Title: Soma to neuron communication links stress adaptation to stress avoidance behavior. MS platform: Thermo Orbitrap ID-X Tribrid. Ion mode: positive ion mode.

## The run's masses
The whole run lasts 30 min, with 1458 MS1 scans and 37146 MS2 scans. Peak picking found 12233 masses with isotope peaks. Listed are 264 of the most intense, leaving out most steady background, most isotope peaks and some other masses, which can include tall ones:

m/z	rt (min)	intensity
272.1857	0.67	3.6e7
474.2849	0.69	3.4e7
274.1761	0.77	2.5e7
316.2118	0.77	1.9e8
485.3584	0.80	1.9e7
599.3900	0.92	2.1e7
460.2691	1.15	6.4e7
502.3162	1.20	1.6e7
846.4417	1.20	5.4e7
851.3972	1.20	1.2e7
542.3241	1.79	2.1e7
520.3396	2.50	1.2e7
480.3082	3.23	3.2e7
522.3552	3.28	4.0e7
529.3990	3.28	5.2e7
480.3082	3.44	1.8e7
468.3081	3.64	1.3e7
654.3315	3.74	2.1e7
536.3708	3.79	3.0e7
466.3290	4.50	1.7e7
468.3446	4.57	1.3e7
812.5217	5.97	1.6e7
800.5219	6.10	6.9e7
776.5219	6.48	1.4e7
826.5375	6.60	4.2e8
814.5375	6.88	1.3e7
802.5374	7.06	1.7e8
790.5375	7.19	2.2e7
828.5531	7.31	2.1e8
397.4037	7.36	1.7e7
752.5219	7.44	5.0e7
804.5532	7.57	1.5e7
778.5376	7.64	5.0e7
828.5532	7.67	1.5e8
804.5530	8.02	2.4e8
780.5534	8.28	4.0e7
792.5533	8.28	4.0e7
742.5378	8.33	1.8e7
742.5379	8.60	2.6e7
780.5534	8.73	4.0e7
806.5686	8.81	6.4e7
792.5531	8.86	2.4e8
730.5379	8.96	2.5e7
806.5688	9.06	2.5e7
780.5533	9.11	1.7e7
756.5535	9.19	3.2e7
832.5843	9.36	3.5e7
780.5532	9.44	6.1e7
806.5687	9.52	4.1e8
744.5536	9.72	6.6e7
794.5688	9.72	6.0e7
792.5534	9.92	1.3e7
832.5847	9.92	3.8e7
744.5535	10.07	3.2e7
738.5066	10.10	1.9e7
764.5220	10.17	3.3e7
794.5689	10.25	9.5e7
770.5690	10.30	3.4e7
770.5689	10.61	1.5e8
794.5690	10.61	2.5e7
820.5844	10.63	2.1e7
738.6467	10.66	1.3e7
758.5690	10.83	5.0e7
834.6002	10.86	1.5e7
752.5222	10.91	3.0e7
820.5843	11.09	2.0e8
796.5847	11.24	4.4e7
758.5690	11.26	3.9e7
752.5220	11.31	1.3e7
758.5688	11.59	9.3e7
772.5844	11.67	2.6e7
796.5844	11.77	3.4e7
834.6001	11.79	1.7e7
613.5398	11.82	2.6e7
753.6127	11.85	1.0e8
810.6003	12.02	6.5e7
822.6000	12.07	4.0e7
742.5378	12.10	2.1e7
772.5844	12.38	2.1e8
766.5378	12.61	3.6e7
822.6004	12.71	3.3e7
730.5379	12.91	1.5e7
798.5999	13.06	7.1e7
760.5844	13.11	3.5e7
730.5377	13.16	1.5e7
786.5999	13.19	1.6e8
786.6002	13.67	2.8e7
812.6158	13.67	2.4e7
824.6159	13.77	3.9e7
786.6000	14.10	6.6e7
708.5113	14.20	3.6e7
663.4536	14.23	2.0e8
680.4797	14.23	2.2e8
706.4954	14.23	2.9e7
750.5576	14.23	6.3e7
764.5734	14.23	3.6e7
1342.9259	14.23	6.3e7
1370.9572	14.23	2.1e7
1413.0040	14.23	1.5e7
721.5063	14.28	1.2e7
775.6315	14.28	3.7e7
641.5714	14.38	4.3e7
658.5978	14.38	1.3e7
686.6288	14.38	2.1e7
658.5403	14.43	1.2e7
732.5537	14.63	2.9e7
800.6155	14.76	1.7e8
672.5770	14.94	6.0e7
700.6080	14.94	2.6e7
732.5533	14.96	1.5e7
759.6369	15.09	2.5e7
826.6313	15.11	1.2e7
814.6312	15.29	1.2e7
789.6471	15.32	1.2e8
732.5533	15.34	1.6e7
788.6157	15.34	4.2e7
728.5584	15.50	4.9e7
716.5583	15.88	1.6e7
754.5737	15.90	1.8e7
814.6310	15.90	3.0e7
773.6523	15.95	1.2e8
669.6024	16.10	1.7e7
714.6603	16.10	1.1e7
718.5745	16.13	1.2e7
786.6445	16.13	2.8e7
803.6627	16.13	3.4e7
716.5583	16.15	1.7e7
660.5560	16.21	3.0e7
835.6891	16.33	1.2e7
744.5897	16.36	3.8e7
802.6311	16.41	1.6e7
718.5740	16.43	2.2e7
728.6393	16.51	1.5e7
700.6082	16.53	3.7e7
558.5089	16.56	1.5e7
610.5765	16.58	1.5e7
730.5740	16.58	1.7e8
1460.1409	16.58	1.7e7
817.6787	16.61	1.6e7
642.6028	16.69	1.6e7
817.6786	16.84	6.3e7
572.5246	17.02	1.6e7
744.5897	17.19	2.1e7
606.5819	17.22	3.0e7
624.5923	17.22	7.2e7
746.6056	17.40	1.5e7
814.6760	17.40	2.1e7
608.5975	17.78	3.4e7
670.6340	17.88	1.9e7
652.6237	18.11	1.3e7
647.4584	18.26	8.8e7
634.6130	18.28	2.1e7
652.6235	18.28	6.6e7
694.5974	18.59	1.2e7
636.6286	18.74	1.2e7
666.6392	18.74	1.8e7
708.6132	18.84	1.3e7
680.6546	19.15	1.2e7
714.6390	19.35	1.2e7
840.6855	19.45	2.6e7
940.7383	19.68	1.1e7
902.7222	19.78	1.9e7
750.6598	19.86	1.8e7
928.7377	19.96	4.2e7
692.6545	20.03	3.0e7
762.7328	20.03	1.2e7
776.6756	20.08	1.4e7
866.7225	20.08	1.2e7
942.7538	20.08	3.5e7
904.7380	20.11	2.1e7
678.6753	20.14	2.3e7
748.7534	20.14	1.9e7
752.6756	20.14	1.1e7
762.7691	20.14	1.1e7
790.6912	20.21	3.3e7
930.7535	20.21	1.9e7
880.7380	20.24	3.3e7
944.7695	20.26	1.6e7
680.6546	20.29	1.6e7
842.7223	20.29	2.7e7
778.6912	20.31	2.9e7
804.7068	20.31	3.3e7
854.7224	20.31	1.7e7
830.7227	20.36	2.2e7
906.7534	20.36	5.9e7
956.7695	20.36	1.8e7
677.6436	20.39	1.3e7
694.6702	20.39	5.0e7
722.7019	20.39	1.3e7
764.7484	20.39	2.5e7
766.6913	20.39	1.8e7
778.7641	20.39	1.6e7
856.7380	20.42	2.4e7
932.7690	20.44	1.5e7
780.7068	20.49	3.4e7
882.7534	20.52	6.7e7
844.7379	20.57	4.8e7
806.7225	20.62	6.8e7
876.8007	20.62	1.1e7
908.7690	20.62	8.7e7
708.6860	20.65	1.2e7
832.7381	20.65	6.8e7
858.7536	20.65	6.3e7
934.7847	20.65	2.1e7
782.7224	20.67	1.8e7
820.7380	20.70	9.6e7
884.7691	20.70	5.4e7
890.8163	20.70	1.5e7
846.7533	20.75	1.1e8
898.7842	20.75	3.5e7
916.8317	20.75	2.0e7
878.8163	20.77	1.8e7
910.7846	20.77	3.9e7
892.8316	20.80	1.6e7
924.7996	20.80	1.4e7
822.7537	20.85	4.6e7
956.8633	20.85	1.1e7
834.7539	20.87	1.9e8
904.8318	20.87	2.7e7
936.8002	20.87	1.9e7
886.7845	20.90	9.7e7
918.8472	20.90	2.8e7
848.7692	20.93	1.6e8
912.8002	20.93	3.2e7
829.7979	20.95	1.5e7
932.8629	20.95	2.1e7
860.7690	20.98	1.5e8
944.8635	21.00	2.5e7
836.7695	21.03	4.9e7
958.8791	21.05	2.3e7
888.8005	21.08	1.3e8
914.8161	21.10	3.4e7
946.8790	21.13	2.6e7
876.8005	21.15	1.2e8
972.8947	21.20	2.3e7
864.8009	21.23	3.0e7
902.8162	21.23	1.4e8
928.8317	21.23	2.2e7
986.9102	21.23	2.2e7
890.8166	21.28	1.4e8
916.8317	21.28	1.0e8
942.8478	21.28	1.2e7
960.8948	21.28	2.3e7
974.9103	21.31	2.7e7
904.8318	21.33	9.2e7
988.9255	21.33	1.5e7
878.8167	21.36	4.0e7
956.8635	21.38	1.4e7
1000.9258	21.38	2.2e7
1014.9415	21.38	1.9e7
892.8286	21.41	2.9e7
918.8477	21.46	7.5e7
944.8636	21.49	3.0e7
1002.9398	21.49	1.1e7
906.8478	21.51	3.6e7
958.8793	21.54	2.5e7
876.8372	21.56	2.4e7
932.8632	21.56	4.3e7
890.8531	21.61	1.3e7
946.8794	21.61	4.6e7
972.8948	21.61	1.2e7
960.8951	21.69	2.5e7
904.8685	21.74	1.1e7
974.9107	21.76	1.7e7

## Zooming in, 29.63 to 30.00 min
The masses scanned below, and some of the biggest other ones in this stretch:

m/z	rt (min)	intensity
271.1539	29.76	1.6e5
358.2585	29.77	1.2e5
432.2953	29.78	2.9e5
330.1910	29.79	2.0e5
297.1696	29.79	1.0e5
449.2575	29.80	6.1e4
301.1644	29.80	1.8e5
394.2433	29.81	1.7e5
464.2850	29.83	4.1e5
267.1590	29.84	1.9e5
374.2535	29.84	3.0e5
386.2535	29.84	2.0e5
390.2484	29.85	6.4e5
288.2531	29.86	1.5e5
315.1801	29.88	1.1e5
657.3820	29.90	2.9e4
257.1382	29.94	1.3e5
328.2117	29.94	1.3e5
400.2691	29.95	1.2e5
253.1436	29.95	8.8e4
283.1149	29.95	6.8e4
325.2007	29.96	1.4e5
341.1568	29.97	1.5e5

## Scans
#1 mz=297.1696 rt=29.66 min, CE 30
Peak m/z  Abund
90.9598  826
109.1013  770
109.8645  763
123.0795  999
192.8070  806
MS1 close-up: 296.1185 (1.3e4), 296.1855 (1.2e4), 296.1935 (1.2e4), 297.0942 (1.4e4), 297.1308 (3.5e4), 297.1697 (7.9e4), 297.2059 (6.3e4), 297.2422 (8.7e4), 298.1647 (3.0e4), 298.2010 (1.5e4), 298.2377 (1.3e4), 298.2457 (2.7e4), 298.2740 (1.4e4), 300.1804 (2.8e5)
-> Best ion formula, uncertain: C16H25O5+. This ion alone may not settle the call. Much of the strong signal is not assigned to this ion. The spectrum may be mixed.

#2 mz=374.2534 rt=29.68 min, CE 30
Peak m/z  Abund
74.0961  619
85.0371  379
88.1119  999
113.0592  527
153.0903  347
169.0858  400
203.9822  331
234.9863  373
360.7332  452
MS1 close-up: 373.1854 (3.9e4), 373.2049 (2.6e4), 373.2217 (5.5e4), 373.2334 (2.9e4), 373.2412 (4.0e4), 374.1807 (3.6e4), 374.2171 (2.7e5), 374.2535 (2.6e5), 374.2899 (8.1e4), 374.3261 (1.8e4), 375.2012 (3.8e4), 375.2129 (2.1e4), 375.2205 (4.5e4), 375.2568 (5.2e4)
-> Best ion formula, uncertain: C19H36NO6+. This scan alone may not settle the call. (p = 0.88) The spectrum may be mixed.
Annotated peaks:
  74.0961 C4H12N+
  88.1119 C5H14N+
  113.0592 C6H9O2+
  153.0903 C9H13O2+
  169.0858 C9H13O3+

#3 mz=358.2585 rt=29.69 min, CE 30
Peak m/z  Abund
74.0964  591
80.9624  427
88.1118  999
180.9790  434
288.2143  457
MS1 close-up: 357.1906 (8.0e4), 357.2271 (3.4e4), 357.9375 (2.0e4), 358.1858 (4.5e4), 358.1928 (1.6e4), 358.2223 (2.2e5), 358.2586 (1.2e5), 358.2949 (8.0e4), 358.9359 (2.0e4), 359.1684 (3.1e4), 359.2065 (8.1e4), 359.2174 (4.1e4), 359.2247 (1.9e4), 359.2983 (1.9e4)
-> Ion formula C19H36NO5+; adduct and structure open. This scan alone may not settle the call. (p = 0.91) The spectrum may be mixed.
Annotated peaks:
  74.0964 C4H12N+
  88.1118 C5H14N+

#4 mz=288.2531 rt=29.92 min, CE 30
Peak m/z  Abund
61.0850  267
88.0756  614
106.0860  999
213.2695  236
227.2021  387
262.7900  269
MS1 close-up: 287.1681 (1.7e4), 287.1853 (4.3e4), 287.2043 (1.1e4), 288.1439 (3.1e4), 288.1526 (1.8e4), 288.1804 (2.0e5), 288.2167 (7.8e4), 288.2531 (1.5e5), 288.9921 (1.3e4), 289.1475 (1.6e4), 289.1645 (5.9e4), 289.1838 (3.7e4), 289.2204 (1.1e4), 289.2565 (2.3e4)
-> [M+H]+ of C16H33NO3; a weak lead is Lauryl diethanolamide, CCCCCCCCCCCC(=O)N(CCO)CCO or something close to it. This scan alone may not settle the call. (p = 0.54) The spectrum may be mixed.
Annotated peaks:
  88.0756 C4H10NO+
  106.0860 C4H12NO2+
Possible structures for C16H33NO3 [M+H]+ (probability):
  Lauryl diethanolamide, CCCCCCCCCCCC(=O)N(CCO)CCO 0.29
  something else 0.71

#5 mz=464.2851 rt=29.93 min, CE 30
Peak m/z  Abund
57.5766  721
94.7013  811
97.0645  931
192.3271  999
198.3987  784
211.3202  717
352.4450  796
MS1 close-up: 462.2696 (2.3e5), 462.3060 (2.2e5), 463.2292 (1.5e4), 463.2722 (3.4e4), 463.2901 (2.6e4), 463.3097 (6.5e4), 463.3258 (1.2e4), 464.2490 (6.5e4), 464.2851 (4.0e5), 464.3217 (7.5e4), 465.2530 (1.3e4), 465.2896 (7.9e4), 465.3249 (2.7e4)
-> Best ion formula, uncertain: C22H42NO9+. This ion alone may not settle the call. Much of the strong signal is not assigned to this ion.

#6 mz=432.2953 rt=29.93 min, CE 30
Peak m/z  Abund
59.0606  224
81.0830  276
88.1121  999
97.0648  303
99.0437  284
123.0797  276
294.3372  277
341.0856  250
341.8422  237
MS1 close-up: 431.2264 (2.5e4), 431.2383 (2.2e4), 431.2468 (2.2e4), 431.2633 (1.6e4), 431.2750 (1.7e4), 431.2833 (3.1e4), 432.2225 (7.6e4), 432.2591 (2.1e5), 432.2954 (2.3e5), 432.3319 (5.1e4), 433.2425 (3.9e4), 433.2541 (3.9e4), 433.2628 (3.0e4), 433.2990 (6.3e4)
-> Best ion formula, uncertain: C22H42NO7+. This scan alone may not settle the call. (p = 0.89) The spectrum may be mixed.
Annotated peaks:
  88.1121 C5H14N+
  97.0648 C6H9O+
  99.0437 C5H7O2+
  123.0797 C8H11O+

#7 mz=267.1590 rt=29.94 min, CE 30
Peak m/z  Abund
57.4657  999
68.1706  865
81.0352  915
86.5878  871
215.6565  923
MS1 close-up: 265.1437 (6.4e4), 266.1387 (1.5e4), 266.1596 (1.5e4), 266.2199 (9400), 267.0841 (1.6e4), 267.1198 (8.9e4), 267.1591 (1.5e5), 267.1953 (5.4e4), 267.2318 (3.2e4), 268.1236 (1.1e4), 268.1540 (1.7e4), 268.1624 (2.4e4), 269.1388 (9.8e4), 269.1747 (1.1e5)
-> Ion formula C15H23O4+; adduct and structure open. This scan alone may not settle the call. Much of the strong signal is not assigned to this ion. The spectrum may be mixed.

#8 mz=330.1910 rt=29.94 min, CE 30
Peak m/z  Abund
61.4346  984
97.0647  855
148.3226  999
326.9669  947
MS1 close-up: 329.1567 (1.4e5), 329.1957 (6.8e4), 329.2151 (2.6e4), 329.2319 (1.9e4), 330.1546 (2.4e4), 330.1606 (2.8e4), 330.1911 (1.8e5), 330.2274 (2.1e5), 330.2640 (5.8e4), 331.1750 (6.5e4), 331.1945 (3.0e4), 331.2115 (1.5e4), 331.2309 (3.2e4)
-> Best ion formula, uncertain: C16H28NO6+. This scan alone may not settle the call. Much of the strong signal is not assigned to this ion. The spectrum may be mixed.

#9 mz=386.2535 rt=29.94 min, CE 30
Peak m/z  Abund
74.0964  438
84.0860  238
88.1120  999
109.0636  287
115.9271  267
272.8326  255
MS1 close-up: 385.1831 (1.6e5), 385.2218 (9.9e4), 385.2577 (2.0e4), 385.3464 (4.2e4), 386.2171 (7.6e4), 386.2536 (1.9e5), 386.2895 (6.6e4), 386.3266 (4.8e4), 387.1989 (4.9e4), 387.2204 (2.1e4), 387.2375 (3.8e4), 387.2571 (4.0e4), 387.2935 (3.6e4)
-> Best ion formula, uncertain: C20H36NO6+. This scan alone may not settle the call. (p = 0.83) The spectrum may be mixed.
Annotated peaks:
  74.0964 C4H12N+
  88.1120 C5H14N+

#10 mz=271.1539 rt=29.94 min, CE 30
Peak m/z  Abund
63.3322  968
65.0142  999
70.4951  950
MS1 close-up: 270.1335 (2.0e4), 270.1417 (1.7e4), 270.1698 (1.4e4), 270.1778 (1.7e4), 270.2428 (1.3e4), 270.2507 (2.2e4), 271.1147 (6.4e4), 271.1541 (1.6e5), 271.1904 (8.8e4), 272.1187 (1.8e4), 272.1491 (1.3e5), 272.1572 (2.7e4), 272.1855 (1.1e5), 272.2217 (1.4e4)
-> Best ion formula, uncertain: C14H23O5+. This scan alone may not settle the call. Much of the strong signal is not assigned to this ion. The spectrum may be mixed.

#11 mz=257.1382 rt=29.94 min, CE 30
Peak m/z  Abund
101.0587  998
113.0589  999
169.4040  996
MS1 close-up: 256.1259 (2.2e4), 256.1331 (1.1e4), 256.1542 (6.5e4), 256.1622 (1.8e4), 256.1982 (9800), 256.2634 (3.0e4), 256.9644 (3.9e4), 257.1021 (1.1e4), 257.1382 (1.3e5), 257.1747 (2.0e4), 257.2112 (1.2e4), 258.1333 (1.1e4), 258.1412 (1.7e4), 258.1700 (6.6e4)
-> Ion formula C13H21O5+; adduct and structure open. This ion alone may not settle the call. (p = 0.97).
Annotated peaks:
  101.0587 C5H9O2+
  113.0589 C6H9O2+

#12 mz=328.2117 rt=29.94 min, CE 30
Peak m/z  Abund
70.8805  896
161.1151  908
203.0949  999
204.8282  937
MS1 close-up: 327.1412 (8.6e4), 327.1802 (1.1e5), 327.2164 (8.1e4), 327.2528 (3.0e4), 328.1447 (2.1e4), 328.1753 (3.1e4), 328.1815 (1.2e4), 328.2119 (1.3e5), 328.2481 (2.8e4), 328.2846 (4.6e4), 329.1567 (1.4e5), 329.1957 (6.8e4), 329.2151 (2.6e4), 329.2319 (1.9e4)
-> Best ion formula, uncertain: C17H30NO5+. This scan alone may not settle the call. Much of the strong signal is not assigned to this ion. The spectrum may be mixed.

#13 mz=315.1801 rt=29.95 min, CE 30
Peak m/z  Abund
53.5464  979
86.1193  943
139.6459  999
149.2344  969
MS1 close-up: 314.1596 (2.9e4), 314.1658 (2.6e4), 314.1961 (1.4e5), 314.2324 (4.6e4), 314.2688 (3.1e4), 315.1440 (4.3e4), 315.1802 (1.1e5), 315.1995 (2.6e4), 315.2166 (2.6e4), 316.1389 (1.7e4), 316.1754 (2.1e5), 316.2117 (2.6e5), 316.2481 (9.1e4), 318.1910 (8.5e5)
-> Best ion formula, uncertain: C16H27O6+. This ion alone may not settle the call. Much of the strong signal is not assigned to this ion. The spectrum may be mixed.

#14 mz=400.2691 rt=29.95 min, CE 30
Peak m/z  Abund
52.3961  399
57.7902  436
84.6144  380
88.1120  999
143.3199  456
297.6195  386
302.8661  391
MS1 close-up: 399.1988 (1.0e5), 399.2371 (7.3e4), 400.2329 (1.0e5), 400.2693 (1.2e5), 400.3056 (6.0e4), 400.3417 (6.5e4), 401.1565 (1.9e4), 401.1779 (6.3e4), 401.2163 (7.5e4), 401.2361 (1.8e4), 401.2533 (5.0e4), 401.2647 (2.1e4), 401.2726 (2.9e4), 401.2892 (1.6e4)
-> Best ion formula, uncertain: C21H38NO6+. This scan alone may not settle the call. Much of the strong signal is not assigned to this ion. The spectrum may be mixed.

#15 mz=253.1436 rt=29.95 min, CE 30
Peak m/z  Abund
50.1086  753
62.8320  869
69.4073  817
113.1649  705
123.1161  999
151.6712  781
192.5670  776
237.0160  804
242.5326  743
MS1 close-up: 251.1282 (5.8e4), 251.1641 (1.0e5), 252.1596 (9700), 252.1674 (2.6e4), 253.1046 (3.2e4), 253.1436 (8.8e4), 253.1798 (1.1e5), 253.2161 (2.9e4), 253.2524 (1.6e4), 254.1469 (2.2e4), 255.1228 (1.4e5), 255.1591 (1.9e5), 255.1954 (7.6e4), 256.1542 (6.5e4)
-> Best ion formula, uncertain: C14H21O4+. This ion alone may not settle the call. Much of the strong signal is not assigned to this ion. The spectrum may be mixed.

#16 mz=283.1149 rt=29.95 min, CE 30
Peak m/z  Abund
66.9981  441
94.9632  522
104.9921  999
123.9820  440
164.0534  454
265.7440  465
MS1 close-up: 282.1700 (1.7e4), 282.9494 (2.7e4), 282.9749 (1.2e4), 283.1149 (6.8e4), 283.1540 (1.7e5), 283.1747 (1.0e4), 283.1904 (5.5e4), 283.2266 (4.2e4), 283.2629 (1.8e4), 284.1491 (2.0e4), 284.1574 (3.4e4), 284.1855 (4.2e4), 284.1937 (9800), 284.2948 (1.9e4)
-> Best ion formula, uncertain: C12H20NaO6+. This ion alone may not settle the call. Much of the strong signal is not assigned to this ion. The spectrum may be mixed.

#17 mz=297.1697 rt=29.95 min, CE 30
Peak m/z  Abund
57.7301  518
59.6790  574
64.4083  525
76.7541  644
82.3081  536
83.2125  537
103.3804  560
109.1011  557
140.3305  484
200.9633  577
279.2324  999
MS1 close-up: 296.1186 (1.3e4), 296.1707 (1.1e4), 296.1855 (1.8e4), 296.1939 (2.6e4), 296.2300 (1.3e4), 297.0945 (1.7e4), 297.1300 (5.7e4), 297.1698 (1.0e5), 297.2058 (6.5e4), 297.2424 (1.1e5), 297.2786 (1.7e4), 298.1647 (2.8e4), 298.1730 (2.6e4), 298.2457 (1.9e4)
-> Best ion formula, uncertain: C16H25O5+. This ion alone may not settle the call. Much of the strong signal is not assigned to this ion. The spectrum may be mixed.

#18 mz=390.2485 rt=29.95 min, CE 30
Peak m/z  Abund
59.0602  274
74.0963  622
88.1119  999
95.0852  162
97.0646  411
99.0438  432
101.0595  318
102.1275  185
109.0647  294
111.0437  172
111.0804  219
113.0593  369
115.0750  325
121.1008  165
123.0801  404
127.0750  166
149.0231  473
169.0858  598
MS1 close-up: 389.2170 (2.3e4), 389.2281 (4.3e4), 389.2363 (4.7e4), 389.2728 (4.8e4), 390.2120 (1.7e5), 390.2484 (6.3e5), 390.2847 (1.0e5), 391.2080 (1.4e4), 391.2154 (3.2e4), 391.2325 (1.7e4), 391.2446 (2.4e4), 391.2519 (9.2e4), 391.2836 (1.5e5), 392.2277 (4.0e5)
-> Best ion formula, uncertain: C19H36NO7+. This scan alone may not settle the call. (p = 0.83).
Annotated peaks:
  74.0963 C4H12N+
  88.1119 C5H14N+
  95.0852 C7H11+
  97.0646 C6H9O+
  99.0438 C5H7O2+
  101.0595 C5H9O2+
  102.1275 C6H16N+
  109.0647 C7H9O+
  111.0437 C6H7O2+
  111.0804 C7H11O+
  113.0593 C6H9O2+
  115.0750 C6H11O2+
  121.1008 C9H13+
  123.0801 C8H11O+
  127.0750 C7H11O2+
  149.0231 C8H5O3+
  169.0858 C9H13O3+

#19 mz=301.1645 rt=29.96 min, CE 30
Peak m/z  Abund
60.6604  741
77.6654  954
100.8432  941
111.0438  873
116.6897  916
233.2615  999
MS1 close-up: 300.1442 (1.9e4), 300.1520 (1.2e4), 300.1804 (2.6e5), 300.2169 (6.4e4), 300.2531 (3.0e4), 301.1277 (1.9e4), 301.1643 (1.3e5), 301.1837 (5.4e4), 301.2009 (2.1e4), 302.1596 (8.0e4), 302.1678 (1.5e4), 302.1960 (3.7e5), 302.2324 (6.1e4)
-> Best ion formula, uncertain: C15H25O6+. This ion alone may not settle the call. Much of the strong signal is not assigned to this ion.

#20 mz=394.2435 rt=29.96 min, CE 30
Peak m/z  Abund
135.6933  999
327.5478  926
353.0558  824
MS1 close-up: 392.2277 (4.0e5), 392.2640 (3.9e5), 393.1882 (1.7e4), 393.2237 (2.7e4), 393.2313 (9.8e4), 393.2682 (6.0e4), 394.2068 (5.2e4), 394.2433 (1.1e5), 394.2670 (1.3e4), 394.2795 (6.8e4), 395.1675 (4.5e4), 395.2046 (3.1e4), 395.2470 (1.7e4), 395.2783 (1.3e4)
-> Best ion formula, uncertain: C18H36NO8+. This ion alone may not settle the call. Much of the strong signal is not assigned to this ion. The spectrum may be mixed.

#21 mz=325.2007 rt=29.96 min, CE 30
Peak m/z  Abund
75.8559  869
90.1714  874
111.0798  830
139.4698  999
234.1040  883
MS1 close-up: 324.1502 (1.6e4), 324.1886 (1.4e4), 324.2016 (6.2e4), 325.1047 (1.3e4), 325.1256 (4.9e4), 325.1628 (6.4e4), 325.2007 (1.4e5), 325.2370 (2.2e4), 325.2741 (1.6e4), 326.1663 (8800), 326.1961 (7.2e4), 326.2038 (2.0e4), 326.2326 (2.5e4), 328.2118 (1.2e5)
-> Ion formula C18H29O5+; adduct and structure open. This scan alone may not settle the call. Much of the strong signal is not assigned to this ion. The spectrum may be mixed.

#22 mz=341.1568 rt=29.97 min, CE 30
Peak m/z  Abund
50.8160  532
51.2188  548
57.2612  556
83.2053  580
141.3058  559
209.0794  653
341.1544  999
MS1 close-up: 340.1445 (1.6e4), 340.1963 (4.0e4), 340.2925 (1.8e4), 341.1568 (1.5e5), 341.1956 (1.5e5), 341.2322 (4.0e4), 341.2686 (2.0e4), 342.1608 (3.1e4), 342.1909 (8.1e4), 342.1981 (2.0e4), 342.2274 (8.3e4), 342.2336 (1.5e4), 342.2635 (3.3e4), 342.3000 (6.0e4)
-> Ion formula C15H26NaO7+; adduct and structure open. This ion alone may not settle the call. Much of the strong signal is not assigned to this ion. The spectrum may be mixed.

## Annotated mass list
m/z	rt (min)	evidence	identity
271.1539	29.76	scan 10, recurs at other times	tentatively C14H23O5+ (the spectrum may be mixed) (perhaps background, or a peak's tail)
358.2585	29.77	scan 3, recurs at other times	probably C19H36NO5+ (the spectrum may be mixed) (perhaps background, or a peak's tail)
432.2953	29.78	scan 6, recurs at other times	tentatively C22H42NO7+ (the spectrum may be mixed) (perhaps background, or a peak's tail)
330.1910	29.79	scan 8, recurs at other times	tentatively C16H28NO6+ (the spectrum may be mixed) (perhaps background, or a peak's tail)
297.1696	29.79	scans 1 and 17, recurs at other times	tentatively C16H25O5+ (the spectrum may be mixed) (perhaps background, or a peak's tail)
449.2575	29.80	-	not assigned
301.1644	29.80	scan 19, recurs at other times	tentatively C15H25O6+ (the spectrum may be mixed) (perhaps background, or a peak's tail)
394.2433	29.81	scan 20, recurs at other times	tentatively C18H36NO8+ (the spectrum may be mixed) (perhaps background, or a peak's tail)
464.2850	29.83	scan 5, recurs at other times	tentatively C22H42NO9+ (the spectrum may be mixed) (perhaps background, or a peak's tail)
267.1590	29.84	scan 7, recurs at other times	probably C15H23O4+ (the spectrum may be mixed) (perhaps background, or a peak's tail)
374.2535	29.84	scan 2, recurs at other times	tentatively C19H36NO6+ (the spectrum may be mixed) (perhaps background, or a peak's tail)
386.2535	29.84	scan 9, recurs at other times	tentatively C20H36NO6+ (the spectrum may be mixed) (perhaps background, or a peak's tail)
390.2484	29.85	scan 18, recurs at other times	tentatively C19H36NO7+ (perhaps background, or a peak's tail)
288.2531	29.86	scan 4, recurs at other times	tentatively Lauryl diethanolamide or an isomer, C16H33NO3 [M+H]+ (the spectrum may be mixed), usually a lab contaminant (perhaps background, or a peak's tail)
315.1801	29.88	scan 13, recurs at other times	tentatively C16H27O6+ (the spectrum may be mixed) (perhaps background, or a peak's tail)
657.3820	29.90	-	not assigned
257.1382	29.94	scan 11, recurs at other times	probably C13H21O5+ (perhaps background, or a peak's tail)
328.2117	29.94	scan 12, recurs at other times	tentatively C17H30NO5+ (the spectrum may be mixed) (perhaps background, or a peak's tail)
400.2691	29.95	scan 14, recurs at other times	tentatively C21H38NO6+ (the spectrum may be mixed) (perhaps background, or a peak's tail)
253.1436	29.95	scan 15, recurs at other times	tentatively C14H21O4+ (the spectrum may be mixed) (perhaps background, or a peak's tail)
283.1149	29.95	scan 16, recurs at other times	tentatively C12H20NaO6+ (the spectrum may be mixed) (perhaps background, or a peak's tail)
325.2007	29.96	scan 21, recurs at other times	probably C18H29O5+ (the spectrum may be mixed) (perhaps background, or a peak's tail)
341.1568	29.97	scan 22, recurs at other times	probably C15H26NaO7+ (the spectrum may be mixed) (perhaps background, or a peak's tail)